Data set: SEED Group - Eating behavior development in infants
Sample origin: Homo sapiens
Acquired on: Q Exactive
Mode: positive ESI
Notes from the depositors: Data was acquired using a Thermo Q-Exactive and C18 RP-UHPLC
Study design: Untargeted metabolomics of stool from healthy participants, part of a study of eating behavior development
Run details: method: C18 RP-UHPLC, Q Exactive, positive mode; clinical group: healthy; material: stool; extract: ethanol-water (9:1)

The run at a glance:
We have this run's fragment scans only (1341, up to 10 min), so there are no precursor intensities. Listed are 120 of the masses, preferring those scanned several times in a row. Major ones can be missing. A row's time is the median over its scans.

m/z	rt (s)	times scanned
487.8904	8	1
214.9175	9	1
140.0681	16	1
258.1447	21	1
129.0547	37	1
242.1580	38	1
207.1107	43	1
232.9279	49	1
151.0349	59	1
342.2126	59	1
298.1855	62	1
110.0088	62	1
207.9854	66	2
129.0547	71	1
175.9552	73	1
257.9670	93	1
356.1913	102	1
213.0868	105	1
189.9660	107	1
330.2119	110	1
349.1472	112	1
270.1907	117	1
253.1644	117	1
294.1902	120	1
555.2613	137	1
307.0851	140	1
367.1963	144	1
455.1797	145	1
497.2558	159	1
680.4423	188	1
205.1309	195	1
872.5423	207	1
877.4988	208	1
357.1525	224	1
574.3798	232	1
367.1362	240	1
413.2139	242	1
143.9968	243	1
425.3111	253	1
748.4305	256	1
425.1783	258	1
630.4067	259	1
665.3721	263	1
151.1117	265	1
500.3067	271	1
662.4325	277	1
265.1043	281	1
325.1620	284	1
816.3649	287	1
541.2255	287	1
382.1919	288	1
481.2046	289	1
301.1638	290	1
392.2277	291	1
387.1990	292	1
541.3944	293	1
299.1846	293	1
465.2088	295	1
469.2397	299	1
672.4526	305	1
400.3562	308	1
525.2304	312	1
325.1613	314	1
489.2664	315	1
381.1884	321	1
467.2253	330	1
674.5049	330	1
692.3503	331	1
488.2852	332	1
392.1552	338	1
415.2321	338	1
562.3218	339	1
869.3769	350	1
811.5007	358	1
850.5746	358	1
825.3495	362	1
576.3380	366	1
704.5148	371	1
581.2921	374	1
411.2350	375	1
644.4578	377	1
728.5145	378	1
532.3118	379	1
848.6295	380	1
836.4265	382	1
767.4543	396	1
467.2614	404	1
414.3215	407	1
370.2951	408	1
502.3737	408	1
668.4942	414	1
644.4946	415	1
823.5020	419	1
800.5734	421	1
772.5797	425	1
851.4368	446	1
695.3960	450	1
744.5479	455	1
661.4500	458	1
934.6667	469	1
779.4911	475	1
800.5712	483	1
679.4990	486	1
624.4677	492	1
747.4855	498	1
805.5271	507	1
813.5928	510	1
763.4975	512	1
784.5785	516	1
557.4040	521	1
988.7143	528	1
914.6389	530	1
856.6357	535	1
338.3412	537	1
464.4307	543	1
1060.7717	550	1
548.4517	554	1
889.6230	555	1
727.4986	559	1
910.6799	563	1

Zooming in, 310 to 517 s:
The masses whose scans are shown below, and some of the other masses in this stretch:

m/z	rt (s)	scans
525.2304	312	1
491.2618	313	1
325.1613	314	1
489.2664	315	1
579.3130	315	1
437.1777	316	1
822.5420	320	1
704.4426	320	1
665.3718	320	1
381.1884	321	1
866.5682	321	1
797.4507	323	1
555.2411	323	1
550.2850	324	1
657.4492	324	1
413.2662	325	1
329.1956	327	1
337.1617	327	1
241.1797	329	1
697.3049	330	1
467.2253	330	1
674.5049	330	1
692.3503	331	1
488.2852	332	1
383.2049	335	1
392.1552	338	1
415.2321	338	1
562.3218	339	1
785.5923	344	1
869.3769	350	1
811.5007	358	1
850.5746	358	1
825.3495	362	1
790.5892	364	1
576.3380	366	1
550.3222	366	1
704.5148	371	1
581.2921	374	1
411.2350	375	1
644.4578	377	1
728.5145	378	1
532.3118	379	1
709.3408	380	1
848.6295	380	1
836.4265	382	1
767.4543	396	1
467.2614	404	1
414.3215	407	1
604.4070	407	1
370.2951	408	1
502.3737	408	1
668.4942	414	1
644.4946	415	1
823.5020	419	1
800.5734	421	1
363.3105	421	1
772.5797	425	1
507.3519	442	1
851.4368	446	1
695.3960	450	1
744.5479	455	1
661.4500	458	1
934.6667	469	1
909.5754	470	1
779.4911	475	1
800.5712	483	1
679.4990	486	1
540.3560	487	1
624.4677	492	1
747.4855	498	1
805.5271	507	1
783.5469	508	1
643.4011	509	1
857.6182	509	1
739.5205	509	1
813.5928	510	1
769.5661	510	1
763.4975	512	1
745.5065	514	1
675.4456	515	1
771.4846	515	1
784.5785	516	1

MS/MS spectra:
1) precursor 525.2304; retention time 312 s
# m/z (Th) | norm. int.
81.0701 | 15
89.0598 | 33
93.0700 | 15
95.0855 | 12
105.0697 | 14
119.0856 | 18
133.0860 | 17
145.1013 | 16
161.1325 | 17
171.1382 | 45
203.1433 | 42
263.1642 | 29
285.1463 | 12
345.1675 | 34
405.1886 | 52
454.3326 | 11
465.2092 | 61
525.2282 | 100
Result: Ion C24H38NaO11+, likely [M+Na]+ of C24H38O11; structure open. Confidence 0.74.

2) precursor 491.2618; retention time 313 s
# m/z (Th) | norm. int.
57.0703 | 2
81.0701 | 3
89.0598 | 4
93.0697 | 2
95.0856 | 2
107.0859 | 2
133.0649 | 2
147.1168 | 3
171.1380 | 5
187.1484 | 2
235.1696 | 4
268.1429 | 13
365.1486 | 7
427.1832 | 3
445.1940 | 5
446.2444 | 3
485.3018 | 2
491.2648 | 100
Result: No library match. No formula scored well. By mass alone: 147.1168 C11H15+, 107.0859 C8H11+, 89.0598 C4H9O2+, 81.0701 C6H9+, 57.0703 C4H9+.

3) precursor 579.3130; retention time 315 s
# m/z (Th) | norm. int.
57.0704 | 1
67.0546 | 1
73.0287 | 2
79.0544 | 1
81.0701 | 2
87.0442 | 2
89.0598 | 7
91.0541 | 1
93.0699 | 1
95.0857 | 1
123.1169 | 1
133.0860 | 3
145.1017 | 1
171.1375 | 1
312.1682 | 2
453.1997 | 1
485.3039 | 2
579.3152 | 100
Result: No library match. No formula scored well. By mass alone: 95.0857 C7H11+, 89.0598 C4H9O2+, 87.0442 C4H7O2+, 81.0701 C6H9+, 73.0287 C3H5O2+.

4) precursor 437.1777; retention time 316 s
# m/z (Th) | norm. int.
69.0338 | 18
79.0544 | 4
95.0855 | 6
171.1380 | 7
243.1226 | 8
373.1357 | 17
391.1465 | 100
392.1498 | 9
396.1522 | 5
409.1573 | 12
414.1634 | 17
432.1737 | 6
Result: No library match. No formula scored well. By mass alone: 95.0855 C7H11+, 69.0338 C4H5O+.

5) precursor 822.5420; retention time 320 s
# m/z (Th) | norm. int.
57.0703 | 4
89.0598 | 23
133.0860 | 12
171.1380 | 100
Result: Peaks explained: 171.1380 C10H19O2+, 89.0598 C4H9O2+, 57.0703 C4H9+. Likely CCCCCCCC(=O)OCCOCCOCCOCCOCCOCCOCCOCCOCCOCCOCCOCCOCCOCCOCCO (C38H76O17, [M+NH4]+). Confidence 0.73. Class: Fatty Acyls.
Possible structures for C38H76O17 [M+NH4]+ (probability): 73% CCCCCCCC(=O)OCCOCCOCCOCCOCCOCCOCCOCCOCCOCCOCCOCCOCCOCCOCCO; 4% CCCCC(CC)C(=O)OCCOCCOCCOCCOCCOCCOCCOCCOCCOCCOCCOCCOCCOCCOCCO; 23% none of these

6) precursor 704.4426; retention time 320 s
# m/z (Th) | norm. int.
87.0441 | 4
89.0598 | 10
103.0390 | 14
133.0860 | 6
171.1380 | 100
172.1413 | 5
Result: Assigned product ions: 171.1380 C10H19O2+, 103.0390 C4H7O3+, 89.0598 C4H9O2+, 87.0441 C4H7O2+. Tentatively CCCCCCCC(=O)OCCOCCOCCOCCOCCOCCOCCOCCOCCOCCOCCOCC(=O)O (C32H62O15, [M+NH4]+). Confidence 0.54. Class: Carboxylic acids and derivatives.
Possible structures for C32H62O15 [M+NH4]+ (probability): 54% CCCCCCCC(=O)OCCOCCOCCOCCOCCOCCOCCOCCOCCOCCOCCOCC(=O)O; 3% CCCCCCCC(=O)OCCOC(=O)COCCOCCOCCOCCOCCOCCOCCOCCOCCOCCO (in silico); 43% none of these

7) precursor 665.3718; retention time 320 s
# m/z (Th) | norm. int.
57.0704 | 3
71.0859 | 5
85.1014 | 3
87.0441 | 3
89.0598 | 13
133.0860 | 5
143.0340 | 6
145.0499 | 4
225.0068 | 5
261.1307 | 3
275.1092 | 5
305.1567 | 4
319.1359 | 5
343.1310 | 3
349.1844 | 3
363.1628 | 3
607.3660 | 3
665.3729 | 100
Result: Fragments: 319.1359 C12H24NaO8+, 143.0340 C6H7O4+, 89.0598 C4H9O2+. Ion C30H58NaO14+, likely [M+Na]+ of C30H58O14; structure open. Confidence 0.76.
Possible structures for C30H58O14 [M+Na]+ (probability): 38% CCCCCCCC(=O)OCCOCCOCCOCCOCCOCCOCCOCCOCCOCCOCC(=O)O; 13% CCCCC(CC)C(=O)OCCOCCOCCOCCOCCOCCOCCOCCOCCOCCOCC(=O)O; 49% none of these

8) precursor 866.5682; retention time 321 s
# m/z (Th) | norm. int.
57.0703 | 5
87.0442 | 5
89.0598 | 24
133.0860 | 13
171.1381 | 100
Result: Fragment formulas: 171.1381 C10H19O2+, 89.0598 C4H9O2+, 87.0442 C4H7O2+, 57.0703 C4H9+. Likely CCCCCCCC(=O)OCCOCCOCCOCCOCCOCCOCCOCCOCCOCCOCCOCCOCCOCCOCCOCCO (C40H80O18, [M+NH4]+). Confidence 0.73. Class: Fatty Acyls.
Possible structures for C40H80O18 [M+NH4]+ (probability): 73% CCCCCCCC(=O)OCCOCCOCCOCCOCCOCCOCCOCCOCCOCCOCCOCCOCCOCCOCCOCCO; 27% none of these

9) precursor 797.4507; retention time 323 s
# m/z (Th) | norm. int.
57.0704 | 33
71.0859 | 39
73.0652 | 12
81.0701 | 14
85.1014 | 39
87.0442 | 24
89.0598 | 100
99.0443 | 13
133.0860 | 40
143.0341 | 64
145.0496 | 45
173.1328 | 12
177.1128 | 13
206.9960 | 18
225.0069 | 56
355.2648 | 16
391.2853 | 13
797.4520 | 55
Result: Ion C36H70NaO17+, likely [M+Na]+ of C36H70O17; structure open. Another ion of the same compound would help confirm this. Confidence 0.88.

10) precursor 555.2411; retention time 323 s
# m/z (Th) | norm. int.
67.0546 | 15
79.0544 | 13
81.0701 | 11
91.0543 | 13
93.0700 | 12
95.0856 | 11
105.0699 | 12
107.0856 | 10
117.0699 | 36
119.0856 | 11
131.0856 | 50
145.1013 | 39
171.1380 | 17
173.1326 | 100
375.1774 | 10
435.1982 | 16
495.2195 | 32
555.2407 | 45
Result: Ion C25H40NaO12+, likely [M+Na]+ of C25H40O12; structure open. Another ion of the same compound would help confirm this. Confidence 0.71.

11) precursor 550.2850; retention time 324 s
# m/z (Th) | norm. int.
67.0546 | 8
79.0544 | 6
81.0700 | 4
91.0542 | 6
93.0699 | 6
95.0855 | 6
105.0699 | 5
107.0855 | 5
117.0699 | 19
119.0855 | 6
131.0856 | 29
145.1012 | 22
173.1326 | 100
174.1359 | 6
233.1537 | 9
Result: Elutes with scan 10, and the two masses fit one molecule, C25H40O12, as [M+Na]+ there and [M+NH4]+ here. The ion is then C25H44NO12+.

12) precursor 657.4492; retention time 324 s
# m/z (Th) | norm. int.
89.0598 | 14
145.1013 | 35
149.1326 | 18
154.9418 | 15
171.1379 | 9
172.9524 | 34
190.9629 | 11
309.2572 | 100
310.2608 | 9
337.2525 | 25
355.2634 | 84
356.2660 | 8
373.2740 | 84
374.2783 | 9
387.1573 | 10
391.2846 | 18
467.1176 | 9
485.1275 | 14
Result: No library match. No formula scored well. By mass alone: 149.1326 C11H17+, 145.1013 C11H13+, 89.0598 C4H9O2+.

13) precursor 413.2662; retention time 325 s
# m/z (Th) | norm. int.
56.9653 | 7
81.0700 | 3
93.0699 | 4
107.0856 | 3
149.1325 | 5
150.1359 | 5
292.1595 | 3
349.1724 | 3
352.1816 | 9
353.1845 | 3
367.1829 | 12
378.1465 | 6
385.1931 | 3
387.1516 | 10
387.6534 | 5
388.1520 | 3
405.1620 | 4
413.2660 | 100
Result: Peaks explained: 149.1325 C11H17+, 107.0856 C8H11+, 93.0699 C7H9+, 81.0700 C6H9+. Ion formula probably C24H38NaO4+.

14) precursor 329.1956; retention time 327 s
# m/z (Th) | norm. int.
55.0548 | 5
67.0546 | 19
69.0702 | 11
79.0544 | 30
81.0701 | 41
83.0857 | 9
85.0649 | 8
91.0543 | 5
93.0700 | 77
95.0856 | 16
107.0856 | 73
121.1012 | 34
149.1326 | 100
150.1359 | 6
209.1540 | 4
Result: Assigned product ions: 149.1326 C11H17+, 121.1012 C9H13+, 107.0856 C8H11+, 93.0700 C7H9+, 81.0701 C6H9+, 79.0544 C6H7+. Ion C17H29O6+, likely [M+H]+ of C17H28O6; structure open. Confidence 0.86. Class: Carboxylic acids and derivatives.

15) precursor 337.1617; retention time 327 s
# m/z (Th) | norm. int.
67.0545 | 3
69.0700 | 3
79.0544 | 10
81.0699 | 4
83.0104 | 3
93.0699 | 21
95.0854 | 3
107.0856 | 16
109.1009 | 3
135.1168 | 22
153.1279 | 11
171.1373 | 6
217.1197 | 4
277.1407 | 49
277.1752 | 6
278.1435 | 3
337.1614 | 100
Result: Assigned ions: 277.1407 C14H22NaO4+, 135.1168 C10H15+, 107.0856 C8H11+, 93.0699 C7H9+. Ion C16H26NaO6+, likely [M+Na]+ of C16H26O6; structure open. Confidence 0.73.
Possible structures for C16H26O6 [M+Na]+ (probability): 24% CC(=O)OCC(C)C1CC(OC(C)=O)C(C)C1COC(C)=O; 11% CC(=O)OCC1(C)CCCC(OC(C)=O)C1(C)COC(C)=O; 8% CC(=O)OC1CC(C)(C(C)C)CC(OC(C)=O)C1OC(C)=O; 8% CC(=O)OCC(OC(C)=O)C(C)(C)C(C=C(C)C)OC(C)=O; 49% none of these

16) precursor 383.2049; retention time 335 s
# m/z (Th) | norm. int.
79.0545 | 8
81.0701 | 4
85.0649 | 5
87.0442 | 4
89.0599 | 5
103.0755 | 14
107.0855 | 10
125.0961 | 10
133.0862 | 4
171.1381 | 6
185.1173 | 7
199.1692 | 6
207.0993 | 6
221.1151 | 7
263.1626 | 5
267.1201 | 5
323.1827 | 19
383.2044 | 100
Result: Fragment formulas: 323.1827 C16H28NaO5+, 107.0855 C8H11+, 103.0755 C5H11O2+. Ion C18H32NaO7+, likely [M+Na]+ of C18H32O7; structure open. Confidence 0.75.

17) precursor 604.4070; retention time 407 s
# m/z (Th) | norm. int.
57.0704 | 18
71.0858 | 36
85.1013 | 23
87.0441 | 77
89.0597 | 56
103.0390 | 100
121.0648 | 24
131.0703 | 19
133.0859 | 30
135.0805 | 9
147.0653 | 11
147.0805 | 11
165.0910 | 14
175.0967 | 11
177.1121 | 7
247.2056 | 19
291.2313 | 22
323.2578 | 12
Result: Fragments: 103.0390 C4H7O3+, 89.0597 C4H9O2+, 87.0441 C4H7O2+. Tentatively CCCCCCCCCc1ccc(OCCOCCOCCOCCOCCOCCOCCOCC(=O)O)cc1 or a related isomer (C31H54O10, [M+NH4]+). Confidence 0.52. Class: Phenol ethers.
Possible structures for C31H54O10 [M+NH4]+ (probability): 39% CCCCCCCCCc1ccc(OCCOCCOCCOCCOCCOCCOCCOCC(=O)O)cc1; 5% CCC(C)CCC(CC)c1ccc(OCCOCCOCCOCCOCCOCCOCCOCC(=O)O)cc1; 3% CCCCCCC(C)(C)c1ccc(OCCOCCOCCOCCOCCOCCOCCOCC(=O)O)cc1 (in silico); 53% none of these

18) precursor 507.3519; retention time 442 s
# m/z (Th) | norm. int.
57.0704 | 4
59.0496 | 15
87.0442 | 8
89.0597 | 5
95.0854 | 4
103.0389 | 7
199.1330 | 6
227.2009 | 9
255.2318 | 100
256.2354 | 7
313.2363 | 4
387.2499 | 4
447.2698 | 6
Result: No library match. Candidate ion formulas, none certain: C26H51O9+, score 0.56. The first would be C26H50O9 as [M+H]+. Assuming C26H51O9+: assigned ions: 255.2318 C16H31O2+, 227.2009 C14H27O2+, 87.0442 C4H7O2+, 59.0496 C3H7O+.

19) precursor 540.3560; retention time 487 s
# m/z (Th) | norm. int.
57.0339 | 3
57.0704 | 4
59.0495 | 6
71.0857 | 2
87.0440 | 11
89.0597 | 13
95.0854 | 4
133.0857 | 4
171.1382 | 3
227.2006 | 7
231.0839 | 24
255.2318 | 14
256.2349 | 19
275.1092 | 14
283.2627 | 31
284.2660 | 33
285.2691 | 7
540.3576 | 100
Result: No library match. No formula scored well. By mass alone: 95.0854 C7H11+, 89.0597 C4H9O2+, 87.0440 C4H7O2+, 59.0495 C3H7O+, 57.0704 C4H9+.

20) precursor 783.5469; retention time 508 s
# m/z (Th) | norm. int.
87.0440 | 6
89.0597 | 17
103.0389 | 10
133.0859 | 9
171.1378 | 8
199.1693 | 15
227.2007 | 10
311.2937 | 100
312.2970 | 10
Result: Assigned product ions: 311.2937 C20H39O2+, 89.0597 C4H9O2+. Tentatively CCCCCCCCCCCCCCCCCC(=O)OCCOCCOCCOCCOCCOCCOCCOCCOCCOCCOCC(=O)O or a related isomer (C40H78O14, [M+H]+). Confidence 0.57.

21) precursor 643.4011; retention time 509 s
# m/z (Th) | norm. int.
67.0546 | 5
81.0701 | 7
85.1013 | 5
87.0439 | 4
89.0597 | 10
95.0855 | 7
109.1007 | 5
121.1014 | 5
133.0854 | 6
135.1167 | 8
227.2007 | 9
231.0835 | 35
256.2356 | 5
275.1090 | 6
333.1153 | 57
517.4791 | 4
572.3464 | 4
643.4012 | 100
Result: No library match. No formula scored well. By mass alone: 135.1167 C10H15+, 109.1007 C8H13+, 95.0855 C7H11+, 89.0597 C4H9O2+, 81.0701 C6H9+.

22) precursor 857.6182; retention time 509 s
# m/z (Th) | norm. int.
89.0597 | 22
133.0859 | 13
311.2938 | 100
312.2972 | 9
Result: Fragment formulas: 311.2938 C20H39O2+, 89.0597 C4H9O2+. Ion formula probably C44H89O15+. Confidence 0.73.

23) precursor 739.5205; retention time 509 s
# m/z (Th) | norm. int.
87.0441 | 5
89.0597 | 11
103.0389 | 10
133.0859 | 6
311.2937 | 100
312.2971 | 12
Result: Assigned ions: 311.2937 C20H39O2+, 103.0389 C4H7O3+, 89.0597 C4H9O2+, 87.0441 C4H7O2+. Likely CCCCCCCCCCCCCCCCCC(=O)OCCOCCOCCOCCOCCOCCOCCOCCOCCOCC(=O)O or a close isomer (C38H74O13, [M+H]+). Confidence 0.74. Class: Carboxylic acids and derivatives.

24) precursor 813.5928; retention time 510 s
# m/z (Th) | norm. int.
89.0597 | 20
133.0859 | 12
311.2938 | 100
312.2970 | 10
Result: Assigned ions: 311.2938 C20H39O2+, 89.0597 C4H9O2+. Tentatively CCCCCCCCCCCCCCCCCC(=O)OCCOCCOCCOCCOCCOCCOCCOCCOCCOCCOCCOCCO or a related isomer (C42H84O14, [M+H]+). Confidence 0.68. Class: Fatty Acyls.

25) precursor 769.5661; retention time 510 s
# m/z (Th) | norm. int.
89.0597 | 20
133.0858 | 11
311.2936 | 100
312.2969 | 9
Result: Peaks explained: 311.2936 C20H39O2+, 89.0597 C4H9O2+. Tentatively CCCCCCCCCCCCCCCCCC(=O)OCCOCCOCCOCCOCCOCCOCCOCCOCCOCCOCCO or a related isomer (C40H80O13, [M+H]+). Confidence 0.67.

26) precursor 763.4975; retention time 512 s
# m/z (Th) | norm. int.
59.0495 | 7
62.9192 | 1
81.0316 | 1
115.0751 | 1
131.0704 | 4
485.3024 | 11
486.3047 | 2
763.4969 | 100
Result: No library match. No formula scored well. By mass alone: 131.0704 C6H11O3+, 59.0495 C3H7O+.

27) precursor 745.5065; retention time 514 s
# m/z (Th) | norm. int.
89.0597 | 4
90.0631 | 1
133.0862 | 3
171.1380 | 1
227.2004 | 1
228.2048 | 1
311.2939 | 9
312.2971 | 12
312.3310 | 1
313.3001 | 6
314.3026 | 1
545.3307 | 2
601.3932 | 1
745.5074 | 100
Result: Peaks explained: 311.2939 C20H39O2+, 89.0597 C4H9O2+. Ion formula probably C38H74NaO12+. Confidence 0.69.

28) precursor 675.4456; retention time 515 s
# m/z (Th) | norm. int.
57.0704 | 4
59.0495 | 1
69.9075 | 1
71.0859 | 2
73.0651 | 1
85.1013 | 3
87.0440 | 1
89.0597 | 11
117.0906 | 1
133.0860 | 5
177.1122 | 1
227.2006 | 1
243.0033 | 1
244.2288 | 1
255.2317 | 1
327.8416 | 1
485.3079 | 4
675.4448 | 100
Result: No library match. No formula scored well. By mass alone: 89.0597 C4H9O2+, 87.0440 C4H7O2+, 85.1013 C6H13+, 71.0859 C5H11+, 57.0704 C4H9+.

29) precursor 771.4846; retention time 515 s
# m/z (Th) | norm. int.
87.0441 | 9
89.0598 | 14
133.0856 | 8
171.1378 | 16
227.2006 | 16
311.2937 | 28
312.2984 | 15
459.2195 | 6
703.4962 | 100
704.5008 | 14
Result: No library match. No formula scored well. By mass alone: 89.0598 C4H9O2+, 87.0441 C4H7O2+.

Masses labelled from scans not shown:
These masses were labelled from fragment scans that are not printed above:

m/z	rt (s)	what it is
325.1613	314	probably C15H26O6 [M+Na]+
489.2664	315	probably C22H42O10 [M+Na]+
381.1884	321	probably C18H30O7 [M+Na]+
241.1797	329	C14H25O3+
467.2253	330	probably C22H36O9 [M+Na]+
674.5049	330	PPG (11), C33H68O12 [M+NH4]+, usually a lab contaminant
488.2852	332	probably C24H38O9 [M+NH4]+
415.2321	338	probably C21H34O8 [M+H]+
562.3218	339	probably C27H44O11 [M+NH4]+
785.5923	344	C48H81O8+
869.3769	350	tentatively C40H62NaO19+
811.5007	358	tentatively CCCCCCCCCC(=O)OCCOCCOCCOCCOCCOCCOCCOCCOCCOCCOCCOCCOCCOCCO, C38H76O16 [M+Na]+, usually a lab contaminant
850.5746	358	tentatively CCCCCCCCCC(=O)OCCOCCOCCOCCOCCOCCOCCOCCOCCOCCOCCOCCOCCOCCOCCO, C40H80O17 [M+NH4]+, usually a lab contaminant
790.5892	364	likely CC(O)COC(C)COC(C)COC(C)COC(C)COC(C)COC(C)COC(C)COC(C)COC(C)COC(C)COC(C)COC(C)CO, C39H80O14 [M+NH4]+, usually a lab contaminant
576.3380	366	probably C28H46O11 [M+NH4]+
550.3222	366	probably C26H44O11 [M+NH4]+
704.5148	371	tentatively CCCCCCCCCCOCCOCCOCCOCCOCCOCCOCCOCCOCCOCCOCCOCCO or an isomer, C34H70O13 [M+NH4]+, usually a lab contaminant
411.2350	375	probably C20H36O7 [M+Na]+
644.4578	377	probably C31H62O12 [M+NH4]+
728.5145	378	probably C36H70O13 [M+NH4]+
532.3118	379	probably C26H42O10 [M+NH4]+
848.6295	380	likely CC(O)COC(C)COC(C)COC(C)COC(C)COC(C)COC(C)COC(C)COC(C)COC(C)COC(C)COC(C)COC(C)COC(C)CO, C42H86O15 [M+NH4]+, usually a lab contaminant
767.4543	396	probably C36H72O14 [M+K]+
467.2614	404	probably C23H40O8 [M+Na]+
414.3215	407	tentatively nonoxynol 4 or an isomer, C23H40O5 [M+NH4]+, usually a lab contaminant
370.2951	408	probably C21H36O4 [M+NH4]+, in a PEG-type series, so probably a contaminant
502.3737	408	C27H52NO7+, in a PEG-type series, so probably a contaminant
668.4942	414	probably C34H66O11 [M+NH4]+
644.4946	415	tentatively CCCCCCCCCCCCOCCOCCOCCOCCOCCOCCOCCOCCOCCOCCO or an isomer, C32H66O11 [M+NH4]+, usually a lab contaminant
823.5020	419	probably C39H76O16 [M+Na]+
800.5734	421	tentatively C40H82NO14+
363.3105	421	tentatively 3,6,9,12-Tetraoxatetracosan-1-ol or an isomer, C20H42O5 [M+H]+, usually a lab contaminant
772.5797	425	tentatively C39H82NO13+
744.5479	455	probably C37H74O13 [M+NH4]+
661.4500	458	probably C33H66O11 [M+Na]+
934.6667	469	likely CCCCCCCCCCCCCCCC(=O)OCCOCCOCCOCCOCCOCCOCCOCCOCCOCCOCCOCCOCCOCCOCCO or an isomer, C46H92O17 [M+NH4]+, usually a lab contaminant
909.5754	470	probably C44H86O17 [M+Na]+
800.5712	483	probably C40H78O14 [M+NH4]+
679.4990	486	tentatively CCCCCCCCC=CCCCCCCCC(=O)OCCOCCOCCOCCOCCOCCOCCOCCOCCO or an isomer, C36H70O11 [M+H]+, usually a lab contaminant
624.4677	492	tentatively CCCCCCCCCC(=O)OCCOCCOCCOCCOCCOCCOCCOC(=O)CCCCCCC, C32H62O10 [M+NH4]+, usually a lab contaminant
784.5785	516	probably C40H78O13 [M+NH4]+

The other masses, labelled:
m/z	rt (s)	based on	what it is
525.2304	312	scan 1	probably C24H38O11 [M+Na]+
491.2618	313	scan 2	unlabelled
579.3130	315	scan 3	unlabelled
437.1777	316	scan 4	unlabelled
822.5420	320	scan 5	likely CCCCCCCC(=O)OCCOCCOCCOCCOCCOCCOCCOCCOCCOCCOCCOCCOCCOCCOCCO, C38H76O17 [M+NH4]+, usually a lab contaminant
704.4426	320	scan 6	tentatively CCCCCCCC(=O)OCCOCCOCCOCCOCCOCCOCCOCCOCCOCCOCCOCC(=O)O, C32H62O15 [M+NH4]+, usually a lab contaminant
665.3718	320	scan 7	probably C30H58O14 [M+Na]+
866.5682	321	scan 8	likely CCCCCCCC(=O)OCCOCCOCCOCCOCCOCCOCCOCCOCCOCCOCCOCCOCCOCCOCCOCCO, C40H80O18 [M+NH4]+, usually a lab contaminant
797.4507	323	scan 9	probably C36H70O17 [M+Na]+
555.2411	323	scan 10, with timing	probably [M+Na]+ of the molecule that gives 550.2850 (C25H40O12)
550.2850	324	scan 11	probably C25H40O12 [M+NH4]+
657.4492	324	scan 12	unlabelled
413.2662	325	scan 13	tentatively C24H38NaO4+
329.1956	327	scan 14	probably C17H28O6 [M+H]+
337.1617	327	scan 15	probably C16H26O6 [M+Na]+
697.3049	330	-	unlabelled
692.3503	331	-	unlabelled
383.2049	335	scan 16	probably C18H32O7 [M+Na]+
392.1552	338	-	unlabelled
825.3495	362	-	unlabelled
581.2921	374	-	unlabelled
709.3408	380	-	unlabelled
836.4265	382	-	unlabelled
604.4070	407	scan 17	tentatively CCCCCCCCCc1ccc(OCCOCCOCCOCCOCCOCCOCCOCC(=O)O)cc1 or an isomer, C31H54O10 [M+NH4]+, usually a lab contaminant
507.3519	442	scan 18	unlabelled
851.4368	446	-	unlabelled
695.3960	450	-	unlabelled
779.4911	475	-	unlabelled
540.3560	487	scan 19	unlabelled
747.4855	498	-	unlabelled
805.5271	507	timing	probably [M+Na]+ of the molecule that gives 783.5469 (C40H78O14), usually a lab contaminant
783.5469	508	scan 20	tentatively CCCCCCCCCCCCCCCCCC(=O)OCCOCCOCCOCCOCCOCCOCCOCCOCCOCCOCC(=O)O or an isomer, C40H78O14 [M+H]+, usually a lab contaminant
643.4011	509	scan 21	unlabelled
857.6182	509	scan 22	tentatively C44H89O15+
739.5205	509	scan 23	likely CCCCCCCCCCCCCCCCCC(=O)OCCOCCOCCOCCOCCOCCOCCOCCOCCOCC(=O)O or an isomer, C38H74O13 [M+H]+, usually a lab contaminant
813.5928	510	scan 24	tentatively CCCCCCCCCCCCCCCCCC(=O)OCCOCCOCCOCCOCCOCCOCCOCCOCCOCCOCCOCCO or an isomer, C42H84O14 [M+H]+, usually a lab contaminant
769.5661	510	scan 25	tentatively CCCCCCCCCCCCCCCCCC(=O)OCCOCCOCCOCCOCCOCCOCCOCCOCCOCCOCCO or an isomer, C40H80O13 [M+H]+, usually a lab contaminant
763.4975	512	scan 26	unlabelled
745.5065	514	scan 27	tentatively C38H74NaO12+
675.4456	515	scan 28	unlabelled
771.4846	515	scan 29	unlabelled

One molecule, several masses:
- At 324 s, 2 masses probably come from one molecule, C25H40O12: 550.2850 [M+NH4]+ and 555.2411 [M+Na]+.
- At 508 s, 2 masses probably come from one molecule, tentatively CCCCCCCCCCCCCCCCCC(=O)OCCOCCOCCOCCOCCOCCOCCOCCOCCOCCOCC(=O)O or an isomer (C40H78O14), usually a lab contaminant: 783.5469 [M+H]+ and 805.5271 [M+Na]+.